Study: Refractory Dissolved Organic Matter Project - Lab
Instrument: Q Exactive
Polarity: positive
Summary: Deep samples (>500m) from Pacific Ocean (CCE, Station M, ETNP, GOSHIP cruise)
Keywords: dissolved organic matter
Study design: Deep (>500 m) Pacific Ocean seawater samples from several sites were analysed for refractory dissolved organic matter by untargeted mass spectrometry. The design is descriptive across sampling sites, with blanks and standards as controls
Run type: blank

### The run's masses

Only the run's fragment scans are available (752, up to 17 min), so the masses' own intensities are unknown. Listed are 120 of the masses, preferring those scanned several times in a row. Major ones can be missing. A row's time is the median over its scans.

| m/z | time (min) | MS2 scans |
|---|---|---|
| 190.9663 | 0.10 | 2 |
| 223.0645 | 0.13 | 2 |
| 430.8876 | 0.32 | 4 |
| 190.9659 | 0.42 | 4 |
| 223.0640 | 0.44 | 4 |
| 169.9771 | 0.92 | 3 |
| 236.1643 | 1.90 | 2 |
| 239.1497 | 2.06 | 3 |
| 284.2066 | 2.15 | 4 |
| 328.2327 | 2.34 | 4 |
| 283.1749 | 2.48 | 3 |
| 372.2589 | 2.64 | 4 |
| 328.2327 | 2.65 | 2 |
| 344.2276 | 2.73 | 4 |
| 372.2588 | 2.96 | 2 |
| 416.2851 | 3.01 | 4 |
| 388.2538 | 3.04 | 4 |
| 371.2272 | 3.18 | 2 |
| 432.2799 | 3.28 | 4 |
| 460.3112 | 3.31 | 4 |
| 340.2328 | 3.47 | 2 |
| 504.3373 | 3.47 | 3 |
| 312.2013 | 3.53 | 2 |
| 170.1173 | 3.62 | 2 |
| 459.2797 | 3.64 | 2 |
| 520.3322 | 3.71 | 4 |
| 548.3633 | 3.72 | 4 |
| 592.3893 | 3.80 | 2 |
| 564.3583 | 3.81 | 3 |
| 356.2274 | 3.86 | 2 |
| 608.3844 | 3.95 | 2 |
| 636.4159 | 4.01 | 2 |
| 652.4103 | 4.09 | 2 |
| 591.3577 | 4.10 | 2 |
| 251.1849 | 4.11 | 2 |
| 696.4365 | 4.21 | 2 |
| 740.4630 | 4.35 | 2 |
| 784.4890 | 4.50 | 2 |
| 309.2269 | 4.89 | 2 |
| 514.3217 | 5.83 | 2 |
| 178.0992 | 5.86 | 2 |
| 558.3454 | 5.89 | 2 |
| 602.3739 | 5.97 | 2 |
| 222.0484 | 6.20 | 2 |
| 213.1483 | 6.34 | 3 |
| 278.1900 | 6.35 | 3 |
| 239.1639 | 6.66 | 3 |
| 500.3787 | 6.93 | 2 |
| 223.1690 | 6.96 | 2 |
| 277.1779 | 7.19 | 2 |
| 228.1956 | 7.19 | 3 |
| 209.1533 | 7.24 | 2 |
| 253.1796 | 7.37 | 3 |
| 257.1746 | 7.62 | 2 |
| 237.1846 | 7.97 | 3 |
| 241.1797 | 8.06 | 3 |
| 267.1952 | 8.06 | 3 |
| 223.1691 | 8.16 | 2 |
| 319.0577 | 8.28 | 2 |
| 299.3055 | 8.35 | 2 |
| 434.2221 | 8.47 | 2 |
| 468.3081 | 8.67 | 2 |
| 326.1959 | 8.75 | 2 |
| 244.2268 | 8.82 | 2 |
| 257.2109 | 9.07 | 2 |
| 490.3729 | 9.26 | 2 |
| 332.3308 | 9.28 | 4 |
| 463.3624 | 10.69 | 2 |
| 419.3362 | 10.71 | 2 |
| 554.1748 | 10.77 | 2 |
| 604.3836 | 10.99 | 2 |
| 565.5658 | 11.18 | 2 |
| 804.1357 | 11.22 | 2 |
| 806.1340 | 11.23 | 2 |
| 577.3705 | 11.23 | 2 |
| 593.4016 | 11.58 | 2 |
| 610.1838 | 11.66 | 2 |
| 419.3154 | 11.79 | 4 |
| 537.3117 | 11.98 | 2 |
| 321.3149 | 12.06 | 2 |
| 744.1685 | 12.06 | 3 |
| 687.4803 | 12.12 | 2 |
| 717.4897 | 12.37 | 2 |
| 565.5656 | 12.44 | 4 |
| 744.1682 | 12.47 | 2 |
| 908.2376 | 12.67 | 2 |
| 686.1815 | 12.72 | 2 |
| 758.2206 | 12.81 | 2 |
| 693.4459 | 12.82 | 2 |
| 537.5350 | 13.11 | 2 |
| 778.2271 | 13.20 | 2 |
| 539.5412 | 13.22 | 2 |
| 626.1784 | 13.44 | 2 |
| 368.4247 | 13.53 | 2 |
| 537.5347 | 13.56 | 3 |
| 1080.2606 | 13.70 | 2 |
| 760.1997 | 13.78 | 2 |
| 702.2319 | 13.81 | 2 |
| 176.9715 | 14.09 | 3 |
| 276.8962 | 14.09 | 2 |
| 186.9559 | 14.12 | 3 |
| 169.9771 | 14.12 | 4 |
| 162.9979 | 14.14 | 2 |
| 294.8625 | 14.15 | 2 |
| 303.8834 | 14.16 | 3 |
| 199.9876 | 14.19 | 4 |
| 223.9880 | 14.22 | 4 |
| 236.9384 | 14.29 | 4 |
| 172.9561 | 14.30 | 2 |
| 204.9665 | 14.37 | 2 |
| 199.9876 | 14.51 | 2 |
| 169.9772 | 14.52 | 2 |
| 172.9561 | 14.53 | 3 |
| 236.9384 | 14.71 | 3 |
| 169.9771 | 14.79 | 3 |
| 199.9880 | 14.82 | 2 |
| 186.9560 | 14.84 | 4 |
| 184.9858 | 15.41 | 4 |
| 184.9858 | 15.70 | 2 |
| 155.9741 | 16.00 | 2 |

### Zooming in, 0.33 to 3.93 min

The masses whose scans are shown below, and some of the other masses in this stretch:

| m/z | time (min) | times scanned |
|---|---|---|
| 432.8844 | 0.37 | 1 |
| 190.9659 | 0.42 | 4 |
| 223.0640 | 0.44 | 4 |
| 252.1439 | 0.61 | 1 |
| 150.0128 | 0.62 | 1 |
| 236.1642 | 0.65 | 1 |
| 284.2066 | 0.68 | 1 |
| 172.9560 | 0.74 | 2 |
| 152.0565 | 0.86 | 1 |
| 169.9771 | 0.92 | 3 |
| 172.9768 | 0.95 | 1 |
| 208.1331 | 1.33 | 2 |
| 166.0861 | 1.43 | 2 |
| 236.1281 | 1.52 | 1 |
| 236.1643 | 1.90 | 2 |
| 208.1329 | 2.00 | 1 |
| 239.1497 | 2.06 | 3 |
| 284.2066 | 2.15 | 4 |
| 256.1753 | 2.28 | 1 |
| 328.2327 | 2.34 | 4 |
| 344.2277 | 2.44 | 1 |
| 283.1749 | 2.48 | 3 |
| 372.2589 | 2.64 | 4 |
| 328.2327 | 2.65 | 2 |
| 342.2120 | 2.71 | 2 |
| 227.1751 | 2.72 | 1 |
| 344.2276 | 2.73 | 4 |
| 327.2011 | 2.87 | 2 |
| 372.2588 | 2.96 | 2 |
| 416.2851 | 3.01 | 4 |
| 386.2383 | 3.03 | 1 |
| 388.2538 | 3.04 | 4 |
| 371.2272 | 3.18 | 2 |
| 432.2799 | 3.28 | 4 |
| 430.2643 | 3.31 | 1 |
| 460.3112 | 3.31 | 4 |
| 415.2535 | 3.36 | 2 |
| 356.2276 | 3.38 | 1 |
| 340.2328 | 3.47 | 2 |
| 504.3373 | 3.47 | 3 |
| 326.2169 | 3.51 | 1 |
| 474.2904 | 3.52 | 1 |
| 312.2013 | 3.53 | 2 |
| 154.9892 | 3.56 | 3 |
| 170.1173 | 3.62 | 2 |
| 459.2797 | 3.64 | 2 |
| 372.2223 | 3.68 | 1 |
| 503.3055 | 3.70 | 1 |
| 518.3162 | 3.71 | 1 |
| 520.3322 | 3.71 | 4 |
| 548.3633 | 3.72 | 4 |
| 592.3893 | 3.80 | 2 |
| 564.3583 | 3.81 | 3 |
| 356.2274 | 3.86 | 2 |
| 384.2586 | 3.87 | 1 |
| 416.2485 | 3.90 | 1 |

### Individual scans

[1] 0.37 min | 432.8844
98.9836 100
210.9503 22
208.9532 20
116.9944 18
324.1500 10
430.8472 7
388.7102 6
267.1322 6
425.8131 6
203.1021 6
Reads as inorganic or metal-containing ion. Estimated probability 0.80.

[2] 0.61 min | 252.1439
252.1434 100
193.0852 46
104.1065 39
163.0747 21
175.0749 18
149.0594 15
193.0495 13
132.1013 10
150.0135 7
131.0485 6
Ion C10H22NO6+, likely [M]+ of C10H22NO6; structure open. This scan alone may not settle the call. Estimated probability 0.74.
Possible structures for C10H22NO6 [M]+ (probability): 14% C[N+](C)(C)CCOC(=O)C(O)C(O)C(O)CO (in silico) | 86% other
Annotated peaks: m/z 104.1065 C5H14NO+ | m/z 131.0485 C9H7O+ | m/z 132.1013 C6H14NO2+ | m/z 149.0594 C9H9O2+ | m/z 163.0747 C10H11O2+ | m/z 252.1434 C10H22NO6+ (precursor)

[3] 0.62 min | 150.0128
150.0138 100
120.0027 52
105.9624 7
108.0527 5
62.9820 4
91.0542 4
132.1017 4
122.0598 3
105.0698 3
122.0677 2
Neutral losses: CH2O to 120.0027.

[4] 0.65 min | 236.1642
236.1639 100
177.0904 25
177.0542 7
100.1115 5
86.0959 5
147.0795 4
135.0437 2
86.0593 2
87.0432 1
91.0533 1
The ion is C14H22NO2+. Estimated probability 0.99.
Annotated peaks: m/z 86.0593 C4H8NO+ | m/z 86.0959 C5H12N+ | m/z 87.0432 C4H7O2+ | m/z 91.0533 C7H7+ | m/z 100.1115 C6H14N+ | m/z 135.0437 C8H7O2+ | m/z 147.0795 C10H11O+ | m/z 177.0904 C11H13O2+ | m/z 236.1639 C14H22NO2+ (precursor)

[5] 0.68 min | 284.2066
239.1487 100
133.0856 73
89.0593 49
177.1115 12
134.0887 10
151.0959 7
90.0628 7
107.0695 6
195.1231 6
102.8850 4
[M+NH4]+ of C12H26O6; best candidate, uncertain: 3,6,9,12,15-Pentaoxaheptadecan-1-ol, CCOCCOCCOCCOCCOCCO. Estimated probability 0.54. Likely class: Organooxygen compounds.
Possible structures for C12H26O6 [M+NH4]+ (probability): 54% 3,6,9,12,15-Pentaoxaheptadecan-1-ol, CCOCCOCCOCCOCCOCCO | 46% other
Annotated peaks: m/z 89.0593 C4H9O2+ | m/z 107.0695 C4H11O3+ | m/z 133.0856 C6H13O3+ | m/z 151.0959 C6H15O4+ | m/z 239.1487 C10H23O6+

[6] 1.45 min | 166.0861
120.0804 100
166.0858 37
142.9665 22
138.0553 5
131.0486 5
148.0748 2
The ion is C9H12NO2+. Estimated probability 1.00.
Annotated peaks: m/z 120.0804 C8H10N+ | m/z 131.0486 C9H7O+ | m/z 138.0553 C7H8NO2+ | m/z 166.0858 C9H12NO2+ (precursor)

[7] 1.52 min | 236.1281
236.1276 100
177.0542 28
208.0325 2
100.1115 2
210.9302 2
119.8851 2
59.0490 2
Tentative composition C13H18NO3+. Estimated probability 0.74.
Annotated peaks: m/z 59.0490 C3H7O+ | m/z 100.1115 C6H14N+ | m/z 177.0542 C10H9O3+ | m/z 236.1276 C13H18NO3+ (precursor)

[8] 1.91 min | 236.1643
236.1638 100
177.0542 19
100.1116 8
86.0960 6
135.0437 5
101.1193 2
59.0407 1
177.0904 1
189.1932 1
The ion is C14H22NO2+. Estimated probability 0.91.
Annotated peaks: m/z 86.0960 C5H12N+ | m/z 100.1116 C6H14N+ | m/z 135.0437 C8H7O2+ | m/z 236.1638 C14H22NO2+ (precursor)

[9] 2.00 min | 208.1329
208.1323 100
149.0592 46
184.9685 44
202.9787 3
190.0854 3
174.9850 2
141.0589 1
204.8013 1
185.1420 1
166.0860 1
Tentative composition C12H18NO2+. The call may need more than this one scan. Estimated probability 0.74.
Possible structures for C12H18NO2 [M]+ (probability): 14% Benzoylcholine, C[N+](C)(C)CCOC(=O)c1ccccc1 | 86% other
Annotated peaks: m/z 149.0592 C9H9O2+ | m/z 208.1323 C12H18NO2+ (precursor)

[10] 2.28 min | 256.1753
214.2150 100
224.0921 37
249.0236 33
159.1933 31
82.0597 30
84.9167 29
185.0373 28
Tentative composition C10H26NO6+. This ion alone may not settle the call.

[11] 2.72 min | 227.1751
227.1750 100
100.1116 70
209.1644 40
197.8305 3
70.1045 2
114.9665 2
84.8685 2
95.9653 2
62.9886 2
The ion is C12H23N2O2+. Estimated probability 0.98.
Annotated peaks: m/z 100.1116 C6H14N+ | m/z 209.1644 C12H21N2O+ | m/z 227.1750 C12H23N2O2+ (precursor)

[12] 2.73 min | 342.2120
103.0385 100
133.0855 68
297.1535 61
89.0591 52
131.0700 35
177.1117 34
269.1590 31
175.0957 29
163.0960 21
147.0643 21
[M+NH4]+ of C14H28O8; a weak lead is CCOC(=O)COCCOCCOCCOCCOCCO or something close to it. Estimated probability 0.51.
Possible structures for C14H28O8 [M+NH4]+ (probability): 42% CCOC(=O)COCCOCCOCCOCCOCCO | 58% other
Annotated peaks: m/z 89.0591 C4H9O2+ | m/z 103.0385 C4H7O3+ | m/z 131.0700 C6H11O3+ | m/z 133.0855 C6H13O3+ | m/z 147.0643 C6H11O4+ | m/z 163.0960 C7H15O4+ | m/z 175.0957 C8H15O4+ | m/z 177.1117 C8H17O4+ | m/z 269.1590 C11H25O7+ | m/z 297.1535 C12H25O8+

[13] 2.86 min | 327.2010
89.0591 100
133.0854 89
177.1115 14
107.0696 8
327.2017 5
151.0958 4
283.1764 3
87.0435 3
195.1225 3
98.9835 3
C14H30O8, seen as [M+H]+; assigned to heptaethylene glycol, OCCOCCOCCOCCOCCOCCOCCO. Estimated probability 0.97. Likely class: Organooxygen compounds.
Possible structures for C14H30O8 [M+H]+ (probability): 97% heptaethylene glycol, OCCOCCOCCOCCOCCOCCOCCO | 3% other
Annotated peaks: m/z 89.0591 C4H9O2+ (*CCOCCO) | m/z 107.0696 C4H11O3+ (*OCCOCCO) | m/z 133.0854 C6H13O3+ (*CCOCCOCCO) | m/z 177.1115 C8H17O4+ (*CCOCCOCCOCCO) | m/z 327.2017 C14H31O8+ (precursor)

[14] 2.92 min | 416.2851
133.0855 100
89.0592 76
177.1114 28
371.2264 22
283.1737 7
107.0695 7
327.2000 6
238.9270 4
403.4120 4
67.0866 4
Ion C18H42NO9+, likely [M+NH4]+ of C18H38O9; structure open. Estimated probability 0.82. Likely class: Organooxygen compounds.
Possible structures for C18H38O9 [M+NH4]+ (probability): 41% 3,6,9,12,15,18,21,24-octaoxahexacosan-1-ol, CCOCCOCCOCCOCCOCCOCCOCCOCCO | 59% other
Annotated peaks: m/z 89.0592 C4H9O2+ | m/z 107.0695 C4H11O3+ | m/z 133.0855 C6H13O3+ | m/z 177.1114 C8H17O4+ | m/z 283.1737 C12H27O7+ | m/z 327.2000 C14H31O8+ | m/z 371.2264 C16H35O9+

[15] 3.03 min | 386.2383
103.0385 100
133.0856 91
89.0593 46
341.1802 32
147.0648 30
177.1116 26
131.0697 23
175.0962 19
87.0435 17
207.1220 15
Ion C16H36NO9+, likely [M+NH4]+ of C16H32O9; structure open. Estimated probability 0.96.
Possible structures for C16H32O9 [M+NH4]+ (probability): 14% CCOC(=O)COCCOCCOCCOCCOCCOCCO | 86% other
Annotated peaks: m/z 87.0435 C4H7O2+ | m/z 89.0593 C4H9O2+ | m/z 103.0385 C4H7O3+ | m/z 131.0697 C6H11O3+ | m/z 133.0856 C6H13O3+ | m/z 147.0648 C6H11O4+ | m/z 175.0962 C8H15O4+ | m/z 177.1116 C8H17O4+ | m/z 207.1220 C9H19O5+ | m/z 341.1802 C14H29O9+

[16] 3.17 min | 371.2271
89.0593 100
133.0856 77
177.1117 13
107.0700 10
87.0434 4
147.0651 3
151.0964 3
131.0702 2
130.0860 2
The ion is C16H35O9+. Estimated probability 0.99. Likely class: Organooxygen compounds.
Annotated peaks: m/z 89.0593 C4H9O2+ | m/z 107.0700 C4H11O3+ | m/z 133.0856 C6H13O3+ | m/z 177.1117 C8H17O4+

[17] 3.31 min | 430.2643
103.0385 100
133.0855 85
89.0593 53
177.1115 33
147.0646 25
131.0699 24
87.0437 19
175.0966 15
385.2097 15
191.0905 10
[M+NH4]+ of C18H36O10; best candidate, uncertain: CCOC(=O)COCCOCCOCCOCCOCCOCCOCCO. Estimated probability 0.69. Likely class: Carboxylic acids and derivatives.
Possible structures for C18H36O10 [M+NH4]+ (probability): 69% CCOC(=O)COCCOCCOCCOCCOCCOCCOCCO | 5% COC(=O)CCOCCOCCOCCOCCOCCOCCOCCO | 26% other
Annotated peaks: m/z 87.0437 C4H7O2+ | m/z 89.0593 C4H9O2+ | m/z 103.0385 C4H7O3+ | m/z 131.0699 C6H11O3+ | m/z 133.0855 C6H13O3+ | m/z 147.0646 C6H11O4+ | m/z 175.0966 C8H15O4+ | m/z 177.1115 C8H17O4+ | m/z 191.0905 C8H15O5+

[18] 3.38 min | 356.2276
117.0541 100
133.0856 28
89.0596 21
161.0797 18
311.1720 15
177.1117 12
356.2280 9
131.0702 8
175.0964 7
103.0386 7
Ion C15H34NO8+, likely [M+NH4]+ of C15H30O8; structure open. Estimated probability 0.93.
Annotated peaks: m/z 89.0596 C4H9O2+ | m/z 103.0386 C4H7O3+ | m/z 117.0541 C5H9O3+ | m/z 131.0702 C6H11O3+ | m/z 133.0856 C6H13O3+ | m/z 161.0797 C7H13O4+ | m/z 175.0964 C8H15O4+ | m/z 177.1117 C8H17O4+ | m/z 356.2280 C15H34NO8+ (precursor)

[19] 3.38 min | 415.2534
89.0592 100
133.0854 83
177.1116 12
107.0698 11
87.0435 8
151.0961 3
C18H38O10, seen as [M+H]+; assigned to Nonaethylene glycol, OCCOCCOCCOCCOCCOCCOCCOCCOCCO. Estimated probability 0.92. Likely class: Organooxygen compounds.
Possible structures for C18H38O10 [M+H]+ (probability): 92% Nonaethylene glycol, OCCOCCOCCOCCOCCOCCOCCOCCOCCO | 8% other
Annotated peaks: m/z 87.0435 C4H7O2+ | m/z 89.0592 C4H9O2+ (*CCOCCO) | m/z 107.0698 C4H11O3+ (*OCCOCCO) | m/z 133.0854 C6H13O3+ (*CCOCCOCCO) | m/z 177.1116 C8H17O4+ (*CCOCCOCCOCCO)

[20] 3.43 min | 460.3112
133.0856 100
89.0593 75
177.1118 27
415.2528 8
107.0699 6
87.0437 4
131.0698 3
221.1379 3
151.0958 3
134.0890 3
[M+NH4]+ of C20H42O10; best candidate, uncertain: PEG-10EO, CCOCCOCCOCCOCCOCCOCCOCCOCCOCCO. Estimated probability 0.54. Likely class: Organooxygen compounds.
Possible structures for C20H42O10 [M+NH4]+ (probability): 54% PEG-10EO, CCOCCOCCOCCOCCOCCOCCOCCOCCOCCO | 46% other
Annotated peaks: m/z 87.0437 C4H7O2+ | m/z 89.0593 C4H9O2+ | m/z 107.0699 C4H11O3+ | m/z 133.0856 C6H13O3+ | m/z 177.1118 C8H17O4+ | m/z 415.2528 C18H39O10+

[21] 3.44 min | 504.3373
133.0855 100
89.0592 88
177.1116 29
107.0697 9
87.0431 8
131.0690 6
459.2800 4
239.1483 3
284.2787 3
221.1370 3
[M+NH4]+ of C22H46O11; best candidate, uncertain: CCOCCOCCOCCOCCOCCOCCOCCOCCOCCOCCO. Estimated probability 0.64. Likely class: Organooxygen compounds.
Possible structures for C22H46O11 [M+NH4]+ (probability): 64% CCOCCOCCOCCOCCOCCOCCOCCOCCOCCOCCO | 3% OCCOCCOCCOCCOCCCCOCCOCCOCCOCCOCCO | 33% other
Annotated peaks: m/z 87.0431 C4H7O2+ | m/z 89.0592 C4H9O2+ | m/z 107.0697 C4H11O3+ | m/z 131.0690 C6H11O3+ | m/z 133.0855 C6H13O3+ | m/z 177.1116 C8H17O4+

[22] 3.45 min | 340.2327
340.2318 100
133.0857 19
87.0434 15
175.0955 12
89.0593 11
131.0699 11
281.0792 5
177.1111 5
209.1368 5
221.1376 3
Tentative composition C15H34NO7+. The call may need more than this one scan. Estimated probability 0.66.
Possible structures for C15H30O7 [M+NH4]+ (probability): 15% C=CCOCCOCCOCCOCCOCCOCCO | 3% C=C(C)OCCOCCOCCOCCOCCOCCO | 82% other
Annotated peaks: m/z 87.0434 C4H7O2+ | m/z 89.0593 C4H9O2+ | m/z 131.0699 C6H11O3+ | m/z 133.0857 C6H13O3+ | m/z 175.0955 C8H15O4+ | m/z 177.1111 C8H17O4+ | m/z 209.1368 C9H21O5+ | m/z 221.1376 C10H21O5+ | m/z 340.2318 C15H34NO7+ (precursor)

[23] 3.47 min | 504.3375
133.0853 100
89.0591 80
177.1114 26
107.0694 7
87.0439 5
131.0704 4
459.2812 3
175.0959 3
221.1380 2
[M+NH4]+ of C22H46O11; best candidate, uncertain: CCOCCOCCOCCOCCOCCOCCOCCOCCOCCOCCO. Estimated probability 0.64. Likely class: Organooxygen compounds.
Possible structures for C22H46O11 [M+NH4]+ (probability): 64% CCOCCOCCOCCOCCOCCOCCOCCOCCOCCOCCO | 3% OCCOCCOCCOCCOCCCCOCCOCCOCCOCCOCCO | 33% other
Annotated peaks: m/z 87.0439 C4H7O2+ | m/z 89.0591 C4H9O2+ | m/z 107.0694 C4H11O3+ | m/z 131.0704 C6H11O3+ | m/z 133.0853 C6H13O3+ | m/z 177.1114 C8H17O4+

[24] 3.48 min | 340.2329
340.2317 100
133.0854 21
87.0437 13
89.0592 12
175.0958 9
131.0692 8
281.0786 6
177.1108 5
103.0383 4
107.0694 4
Tentative composition C15H34NO7+. The call may need more than this one scan. Estimated probability 0.59.
Possible structures for C15H30O7 [M+NH4]+ (probability): 13% C=CCOCCOCCOCCOCCOCCOCCO | 87% other
Annotated peaks: m/z 87.0437 C4H7O2+ | m/z 89.0592 C4H9O2+ | m/z 103.0383 C4H7O3+ | m/z 107.0694 C4H11O3+ | m/z 131.0692 C6H11O3+ | m/z 133.0854 C6H13O3+ | m/z 175.0958 C8H15O4+ | m/z 177.1108 C8H17O4+ | m/z 340.2317 C15H34NO7+ (precursor)

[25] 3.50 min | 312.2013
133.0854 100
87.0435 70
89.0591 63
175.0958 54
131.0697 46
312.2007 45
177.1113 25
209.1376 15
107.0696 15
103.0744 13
Ion C13H30NO7+, likely [M+NH4]+ of C13H26O7; structure open. Estimated probability 0.79.
Possible structures for C13H26O7 [M+NH4]+ (probability): 29% COCCOCCOCCOCCOCCC(=O)OC | 4% OCCOCCOCCOCCOCCOCC1CO1 | 4% COCCOCCOCCOCCOCCOCC=O | 63% other
Annotated peaks: m/z 87.0435 C4H7O2+ | m/z 89.0591 C4H9O2+ | m/z 103.0744 C5H11O2+ | m/z 107.0696 C4H11O3+ | m/z 131.0697 C6H11O3+ | m/z 133.0854 C6H13O3+ | m/z 177.1113 C8H17O4+ | m/z 209.1376 C9H21O5+ | m/z 312.2007 C13H30NO7+ (precursor)

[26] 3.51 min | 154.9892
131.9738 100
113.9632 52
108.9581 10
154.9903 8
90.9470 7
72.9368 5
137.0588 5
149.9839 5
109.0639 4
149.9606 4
Reads as inorganic or metal-containing ion. Estimated probability 0.80.

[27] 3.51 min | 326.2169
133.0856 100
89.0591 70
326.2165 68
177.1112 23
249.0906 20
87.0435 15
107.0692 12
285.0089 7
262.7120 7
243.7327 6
Ion C14H32NO7+, likely [M+NH4]+ of C14H28O7; structure open. Estimated probability 0.89.
Possible structures (probability): 45% 21-Crown-7, C1COCCOCCOCCOCCOCCOCCO1 as [M+NH4]+ | 12% C=COCCOCCOCCOCCOCCOCCO as [M+NH4]+ | 7% 2-methyl-1,3,6,9,12,15,18-heptaoxacycloicosane, CC1OCCOCCOCCOCCOCCOCCO1 as [M+NH4]+ | 3% NCCOCCOCCOCCOCCOCCOCCO as [M+H]+ | 33% other
Annotated peaks: m/z 87.0435 C4H7O2+ | m/z 89.0591 C4H9O2+ | m/z 107.0692 C4H11O3+ | m/z 133.0856 C6H13O3+ | m/z 177.1112 C8H17O4+ | m/z 326.2165 C14H32NO7+ (precursor)

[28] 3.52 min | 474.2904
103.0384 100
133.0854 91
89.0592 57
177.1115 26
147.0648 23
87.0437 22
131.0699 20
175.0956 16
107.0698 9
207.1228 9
Ion C20H44NO11+, likely [M+NH4]+ of C20H40O11; structure open. Estimated probability 0.98.
Possible structures for C20H40O11 [M+NH4]+ (probability): 19% CCOC(=O)COCCOCCOCCOCCOCCOCCOCCOCCO (in silico) | 81% other
Annotated peaks: m/z 87.0437 C4H7O2+ | m/z 89.0592 C4H9O2+ | m/z 103.0384 C4H7O3+ | m/z 107.0698 C4H11O3+ | m/z 131.0699 C6H11O3+ | m/z 133.0854 C6H13O3+ | m/z 147.0648 C6H11O4+ | m/z 175.0956 C8H15O4+ | m/z 177.1115 C8H17O4+ | m/z 207.1228 C9H19O5+

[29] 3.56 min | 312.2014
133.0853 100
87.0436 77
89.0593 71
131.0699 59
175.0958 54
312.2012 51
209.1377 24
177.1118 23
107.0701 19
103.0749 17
Ion C13H30NO7+, likely [M+NH4]+ of C13H26O7; structure open. Estimated probability 0.79.
Possible structures for C13H26O7 [M+NH4]+ (probability): 29% COCCOCCOCCOCCOCCC(=O)OC | 4% OCCOCCOCCOCCOCCOCC1CO1 | 4% COCCOCCOCCOCCOCCOCC=O | 63% other
Annotated peaks: m/z 87.0436 C4H7O2+ | m/z 89.0593 C4H9O2+ | m/z 103.0749 C5H11O2+ | m/z 107.0701 C4H11O3+ | m/z 131.0699 C6H11O3+ | m/z 133.0853 C6H13O3+ | m/z 177.1118 C8H17O4+ | m/z 209.1377 C9H21O5+ | m/z 312.2012 C13H30NO7+ (precursor)

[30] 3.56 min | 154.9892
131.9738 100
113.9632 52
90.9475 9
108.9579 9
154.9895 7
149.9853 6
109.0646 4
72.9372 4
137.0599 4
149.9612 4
Reads as inorganic or metal-containing ion. Estimated probability 0.80.

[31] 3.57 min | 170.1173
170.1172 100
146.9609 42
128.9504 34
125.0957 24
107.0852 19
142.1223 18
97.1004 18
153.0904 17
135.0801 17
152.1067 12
Tentative composition C9H16NO2+. This ion alone may not settle the call. Estimated probability 0.80.
Annotated peaks: m/z 97.1004 C7H13+ | m/z 107.0852 C8H11+ | m/z 125.0957 C8H13O+ | m/z 135.0801 C9H11O+ | m/z 142.1223 C8H16NO+ | m/z 152.1067 C9H14NO+ | m/z 153.0904 C9H13O2+ | m/z 170.1172 C9H16NO2+ (precursor)

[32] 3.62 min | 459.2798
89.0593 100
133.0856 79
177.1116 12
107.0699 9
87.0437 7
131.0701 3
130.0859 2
C20H42O11, seen as [M+H]+; assigned to decaethylene glycol, OCCOCCOCCOCCOCCOCCOCCOCCOCCOCCO. Estimated probability 0.91. Likely class: Organooxygen compounds.
Possible structures for C20H42O11 [M+H]+ (probability): 91% decaethylene glycol, OCCOCCOCCOCCOCCOCCOCCOCCOCCOCCO | 9% other
Annotated peaks: m/z 87.0437 C4H7O2+ | m/z 89.0593 C4H9O2+ (*CCOCCO) | m/z 107.0699 C4H11O3+ (*OCCOCCO) | m/z 133.0856 C6H13O3+ (*CCOCCOCCO) | m/z 177.1116 C8H17O4+ (*CCOCCOCCOCCO)

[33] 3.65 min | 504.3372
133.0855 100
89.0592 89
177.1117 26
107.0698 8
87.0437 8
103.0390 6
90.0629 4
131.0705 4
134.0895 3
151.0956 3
Ion C22H50NO11+, likely [M+NH4]+ of C22H46O11; structure open. Estimated probability 0.85. Likely class: Organooxygen compounds.
Possible structures for C22H46O11 [M+NH4]+ (probability): 10% CCOCCOCCOCCOCCOCCOCCOCCOCCOCCOCCO | 7% OCCOCCOCCOCCOCCCCOCCOCCOCCOCCOCCO | 83% other
Annotated peaks: m/z 87.0437 C4H7O2+ | m/z 89.0592 C4H9O2+ | m/z 103.0390 C4H7O3+ | m/z 107.0698 C4H11O3+ | m/z 133.0855 C6H13O3+ | m/z 177.1117 C8H17O4+

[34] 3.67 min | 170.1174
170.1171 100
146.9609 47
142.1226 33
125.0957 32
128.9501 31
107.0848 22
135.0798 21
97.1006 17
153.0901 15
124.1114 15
The ion is C9H16NO2+. This ion alone may not settle the call. Estimated probability 0.97.
Annotated peaks: m/z 97.1006 C7H13+ | m/z 107.0848 C8H11+ | m/z 125.0957 C8H13O+ | m/z 135.0798 C9H11O+ | m/z 153.0901 C9H13O2+ | m/z 170.1171 C9H16NO2+ (precursor)

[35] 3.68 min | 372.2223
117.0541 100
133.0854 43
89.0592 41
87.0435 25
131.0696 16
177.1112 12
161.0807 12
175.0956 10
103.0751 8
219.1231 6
Likely COC(=O)COCCOCCOCCOCCOCCOCCO (C15H30O9, [M+NH4]+). Estimated probability 0.72. Likely class: Carboxylic acids and derivatives.
Possible structures for C15H30O9 [M+NH4]+ (probability): 72% COC(=O)COCCOCCOCCOCCOCCOCCO | 5% O=C(O)CCOCCOCCOCCOCCOCCOCCO | 23% other
Annotated peaks: m/z 87.0435 C4H7O2+ | m/z 89.0592 C4H9O2+ (*CCOCCO) | m/z 103.0751 C5H11O2+ | m/z 117.0541 C5H9O3+ | m/z 131.0696 C6H11O3+ | m/z 133.0854 C6H13O3+ (*CCOCCOCCO) | m/z 161.0807 C7H13O4+ | m/z 175.0956 C8H15O4+ | m/z 177.1112 C8H17O4+ (*CCOCCOCCOCCO)

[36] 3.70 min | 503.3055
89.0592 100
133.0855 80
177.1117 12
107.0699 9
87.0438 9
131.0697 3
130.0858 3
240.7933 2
Neutral formula C22H46O12 ([M+H]+); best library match undecaethylene glycol, SMILES OCCOCCOCCOCCOCCOCCOCCOCCOCCOCCOCCO. Class: Organic oxygen compounds / Organooxygen compounds.
Annotated peaks: m/z 87.0438 C4H7O2+ | m/z 89.0592 C4H9O2+ (*CCOCCO) | m/z 107.0699 C4H11O3+ (*OCCOCCO) | m/z 131.0697 C6H11O3+ | m/z 133.0855 C6H13O3+ (*CCOCCOCCO) | m/z 177.1117 C8H17O4+ (*CCOCCOCCOCCO)

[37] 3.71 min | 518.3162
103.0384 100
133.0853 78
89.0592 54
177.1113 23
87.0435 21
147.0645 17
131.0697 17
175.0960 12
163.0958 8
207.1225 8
Ion C22H48NO12+, likely [M+NH4]+ of C22H44O12; structure open. Estimated probability 0.93. Likely class: Carboxylic acids and derivatives.
Possible structures for C22H44O12 [M+NH4]+ (probability): 20% CCOC(=O)COCCOCCOCCOCCOCCOCCOCCOCCOCCO (in silico) | 3% COC(=O)CCOCCOCCOCCOCCOCCOCCOCCOCCOCCO | 77% other
Annotated peaks: m/z 87.0435 C4H7O2+ | m/z 89.0592 C4H9O2+ | m/z 103.0384 C4H7O3+ | m/z 131.0697 C6H11O3+ | m/z 133.0853 C6H13O3+ | m/z 147.0645 C6H11O4+ | m/z 163.0958 C7H15O4+ | m/z 175.0960 C8H15O4+ | m/z 177.1113 C8H17O4+ | m/z 207.1225 C9H19O5+

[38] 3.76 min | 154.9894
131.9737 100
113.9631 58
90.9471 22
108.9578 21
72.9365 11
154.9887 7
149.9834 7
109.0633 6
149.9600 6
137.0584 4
Reads as inorganic or metal-containing ion. Estimated probability 0.80.

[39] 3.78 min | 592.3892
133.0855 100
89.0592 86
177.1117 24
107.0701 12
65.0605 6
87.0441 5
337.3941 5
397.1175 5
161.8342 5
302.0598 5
Ion C26H58NO13+, likely [M+NH4]+ of C26H54O13; structure open. Estimated probability 0.79. Likely class: Organooxygen compounds.
Possible structures for C26H54O13 [M+NH4]+ (probability): 16% CCOCCOCCOCCOCCOCCOCCOCCOCCOCCOCCOCCOCCO | 9% OCCOCCOCCOCCOCCOCCCCOCCOCCOCCOCCOCCOCCO | 75% other
Annotated peaks: m/z 87.0441 C4H7O2+ | m/z 89.0592 C4H9O2+ | m/z 107.0701 C4H11O3+ | m/z 133.0855 C6H13O3+ | m/z 177.1117 C8H17O4+

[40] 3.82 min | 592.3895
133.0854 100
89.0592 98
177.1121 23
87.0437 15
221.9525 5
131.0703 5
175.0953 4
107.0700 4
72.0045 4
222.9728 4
Ion C26H58NO13+, likely [M+NH4]+ of C26H54O13; structure open. Estimated probability 0.76. Likely class: Organooxygen compounds.
Possible structures for C26H54O13 [M+NH4]+ (probability): 43% CCOCCOCCOCCOCCOCCOCCOCCOCCOCCOCCOCCOCCO | 5% OCCOCCOCCOCCOCCOCCCCOCCOCCOCCOCCOCCOCCO | 52% other
Annotated peaks: m/z 87.0437 C4H7O2+ | m/z 89.0592 C4H9O2+ | m/z 131.0703 C6H11O3+ | m/z 133.0854 C6H13O3+ | m/z 177.1121 C8H17O4+

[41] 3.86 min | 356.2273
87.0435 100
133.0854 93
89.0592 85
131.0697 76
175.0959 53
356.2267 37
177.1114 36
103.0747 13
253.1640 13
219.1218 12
Ion C15H34NO8+, likely [M+NH4]+ of C15H30O8; structure open. Estimated probability 0.92.
Possible structures for C15H30O8 [M+NH4]+ (probability): 40% COCCOCCOCCOCCOCCOCCC(=O)OC | 4% COCCOCCOCCOCCOCCOCCOCC=O | 56% other
Annotated peaks: m/z 87.0435 C4H7O2+ | m/z 89.0592 C4H9O2+ | m/z 103.0747 C5H11O2+ | m/z 131.0697 C6H11O3+ | m/z 133.0854 C6H13O3+ | m/z 175.0959 C8H15O4+ | m/z 177.1114 C8H17O4+ | m/z 253.1640 C11H25O6+ | m/z 356.2267 C15H34NO8+ (precursor)

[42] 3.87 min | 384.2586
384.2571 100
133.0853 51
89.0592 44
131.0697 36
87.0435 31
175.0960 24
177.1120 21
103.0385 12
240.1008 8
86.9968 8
Ion C17H38NO8+, likely [M+NH4]+ of C17H34O8; structure open. Estimated probability 0.85. Likely class: Organooxygen compounds.
Possible structures for C17H34O8 [M+NH4]+ (probability): 20% C=C(C)OCCOCCOCCOCCOCCOCCOCCO | 15% CC1(C)OCCOCCOCCOCCOCCOCCOCCO1 (in silico) | 65% other
Annotated peaks: m/z 87.0435 C4H7O2+ | m/z 89.0592 C4H9O2+ | m/z 103.0385 C4H7O3+ | m/z 131.0697 C6H11O3+ | m/z 133.0853 C6H13O3+ | m/z 175.0960 C8H15O4+ | m/z 177.1120 C8H17O4+ | m/z 384.2571 C17H38NO8+ (precursor)

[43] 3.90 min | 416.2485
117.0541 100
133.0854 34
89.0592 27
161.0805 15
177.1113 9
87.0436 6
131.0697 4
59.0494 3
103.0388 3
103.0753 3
Likely COC(=O)COCCOCCOCCOCCOCCOCCOCCO (C17H34O10, [M+NH4]+). Estimated probability 0.70. Likely class: Carboxylic acids and derivatives.
Possible structures for C17H34O10 [M+NH4]+ (probability): 70% COC(=O)COCCOCCOCCOCCOCCOCCOCCO | 4% O=C(O)CCOCCOCCOCCOCCOCCOCCOCCO | 26% other
Annotated peaks: m/z 87.0436 C4H7O2+ | m/z 89.0592 C4H9O2+ (*CCOCCO) | m/z 117.0541 C5H9O3+ | m/z 131.0697 C6H11O3+ | m/z 133.0854 C6H13O3+ (*CCOCCOCCO) | m/z 161.0805 C7H13O4+ | m/z 177.1113 C8H17O4+ (*CCOCCOCCOCCO)

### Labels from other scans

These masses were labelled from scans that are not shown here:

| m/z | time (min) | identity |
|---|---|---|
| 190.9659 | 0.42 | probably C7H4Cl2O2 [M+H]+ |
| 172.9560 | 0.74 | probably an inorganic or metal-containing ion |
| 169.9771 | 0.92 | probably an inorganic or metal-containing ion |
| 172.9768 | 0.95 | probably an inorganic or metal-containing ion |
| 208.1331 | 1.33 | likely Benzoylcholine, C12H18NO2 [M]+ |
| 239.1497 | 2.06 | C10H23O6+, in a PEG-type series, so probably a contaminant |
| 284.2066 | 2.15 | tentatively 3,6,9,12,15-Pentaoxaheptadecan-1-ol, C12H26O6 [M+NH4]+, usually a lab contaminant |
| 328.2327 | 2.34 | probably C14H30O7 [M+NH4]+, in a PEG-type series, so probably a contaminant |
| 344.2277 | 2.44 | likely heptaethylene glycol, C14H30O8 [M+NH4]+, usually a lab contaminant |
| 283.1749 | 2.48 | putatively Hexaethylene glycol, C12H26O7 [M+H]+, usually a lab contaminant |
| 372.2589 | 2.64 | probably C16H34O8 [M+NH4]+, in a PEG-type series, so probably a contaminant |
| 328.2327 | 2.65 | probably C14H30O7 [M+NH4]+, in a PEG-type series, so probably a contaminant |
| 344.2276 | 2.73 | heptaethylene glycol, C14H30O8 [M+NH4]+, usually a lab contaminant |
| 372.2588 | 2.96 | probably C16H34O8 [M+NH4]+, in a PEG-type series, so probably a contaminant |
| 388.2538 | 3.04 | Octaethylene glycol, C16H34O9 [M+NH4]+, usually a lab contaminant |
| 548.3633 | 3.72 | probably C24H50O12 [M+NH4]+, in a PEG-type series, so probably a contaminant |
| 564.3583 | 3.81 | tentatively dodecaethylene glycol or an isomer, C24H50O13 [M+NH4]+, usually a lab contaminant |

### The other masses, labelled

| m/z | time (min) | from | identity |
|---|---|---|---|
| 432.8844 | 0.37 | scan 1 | probably an inorganic or metal-containing ion |
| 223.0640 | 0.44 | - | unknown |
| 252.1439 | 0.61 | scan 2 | probably C10H22NO6 [M]+ |
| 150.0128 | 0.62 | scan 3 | unknown |
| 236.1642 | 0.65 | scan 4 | C14H22NO2+ |
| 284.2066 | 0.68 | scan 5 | tentatively 3,6,9,12,15-Pentaoxaheptadecan-1-ol, C12H26O6 [M+NH4]+, usually a lab contaminant |
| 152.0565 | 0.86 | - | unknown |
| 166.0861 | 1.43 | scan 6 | C9H12NO2+ |
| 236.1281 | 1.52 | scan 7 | tentatively C13H18NO3+ |
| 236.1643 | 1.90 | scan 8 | C14H22NO2+ |
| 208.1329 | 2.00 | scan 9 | tentatively C12H18NO2+ |
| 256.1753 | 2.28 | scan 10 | tentatively C10H26NO6+ |
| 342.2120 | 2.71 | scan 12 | tentatively CCOC(=O)COCCOCCOCCOCCOCCO or an isomer, C14H28O8 [M+NH4]+, usually a lab contaminant |
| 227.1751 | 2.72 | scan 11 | C12H23N2O2+ |
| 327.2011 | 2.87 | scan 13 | heptaethylene glycol, C14H30O8 [M+H]+, usually a lab contaminant |
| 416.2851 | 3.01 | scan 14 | probably C18H38O9 [M+NH4]+, in a PEG-type series, so probably a contaminant |
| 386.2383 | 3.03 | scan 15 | probably C16H32O9 [M+NH4]+, in a PEG-type series, so probably a contaminant |
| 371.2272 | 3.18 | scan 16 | C16H35O9+, in a PEG-type series, so probably a contaminant |
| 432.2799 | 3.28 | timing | probably [M+NH4]+ of the molecule that gives 415.2535 (Nonaethylene glycol), usually a lab contaminant |
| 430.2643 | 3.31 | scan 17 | tentatively CCOC(=O)COCCOCCOCCOCCOCCOCCOCCO, C18H36O10 [M+NH4]+, usually a lab contaminant |
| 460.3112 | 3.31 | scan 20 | tentatively PEG-10EO, C20H42O10 [M+NH4]+, usually a lab contaminant |
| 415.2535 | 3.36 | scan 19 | Nonaethylene glycol, C18H38O10 [M+H]+, usually a lab contaminant |
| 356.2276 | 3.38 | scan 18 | probably C15H30O8 [M+NH4]+, in a PEG-type series, so probably a contaminant |
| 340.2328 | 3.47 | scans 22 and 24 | tentatively C15H34NO7+ |
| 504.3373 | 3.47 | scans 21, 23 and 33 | tentatively CCOCCOCCOCCOCCOCCOCCOCCOCCOCCOCCO, C22H46O11 [M+NH4]+, usually a lab contaminant |
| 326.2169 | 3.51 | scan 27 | probably C14H28O7 [M+NH4]+ |
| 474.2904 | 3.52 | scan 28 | probably C20H40O11 [M+NH4]+, in a PEG-type series, so probably a contaminant |
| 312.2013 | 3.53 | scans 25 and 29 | probably C13H26O7 [M+NH4]+, in a PEG-type series, so probably a contaminant |
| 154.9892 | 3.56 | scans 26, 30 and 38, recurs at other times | probably an inorganic or metal-containing ion (perhaps background, or a peak's tail) |
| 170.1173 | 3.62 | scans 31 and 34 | tentatively C9H16NO2+ |
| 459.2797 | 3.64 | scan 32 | decaethylene glycol, C20H42O11 [M+H]+, usually a lab contaminant |
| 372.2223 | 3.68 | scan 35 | likely COC(=O)COCCOCCOCCOCCOCCOCCO, C15H30O9 [M+NH4]+, usually a lab contaminant |
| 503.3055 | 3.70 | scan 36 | putatively undecaethylene glycol, C22H46O12 [M+H]+, usually a lab contaminant |
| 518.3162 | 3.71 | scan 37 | probably C22H44O12 [M+NH4]+, in a PEG-type series, so probably a contaminant |
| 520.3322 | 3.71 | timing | probably [M+NH4]+ of the molecule that gives 503.3055 (putatively undecaethylene glycol), usually a lab contaminant |
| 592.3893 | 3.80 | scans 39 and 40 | probably C26H54O13 [M+NH4]+, in a PEG-type series, so probably a contaminant |
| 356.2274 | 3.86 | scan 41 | probably C15H30O8 [M+NH4]+, in a PEG-type series, so probably a contaminant |
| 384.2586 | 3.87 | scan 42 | probably C17H34O8 [M+NH4]+ |
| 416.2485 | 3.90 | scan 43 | likely COC(=O)COCCOCCOCCOCCOCCOCCOCCO, C17H34O10 [M+NH4]+, usually a lab contaminant |

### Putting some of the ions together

- At 3.36 min, 2 masses probably come from one molecule, Nonaethylene glycol (C18H38O10), usually a lab contaminant: 415.2535 [M+H]+ and 432.2799 [M+NH4]+.
- At 3.70 min, 2 masses probably come from one molecule, putatively undecaethylene glycol (C22H46O12), usually a lab contaminant: 503.3055 [M+H]+ and 520.3322 [M+NH4]+.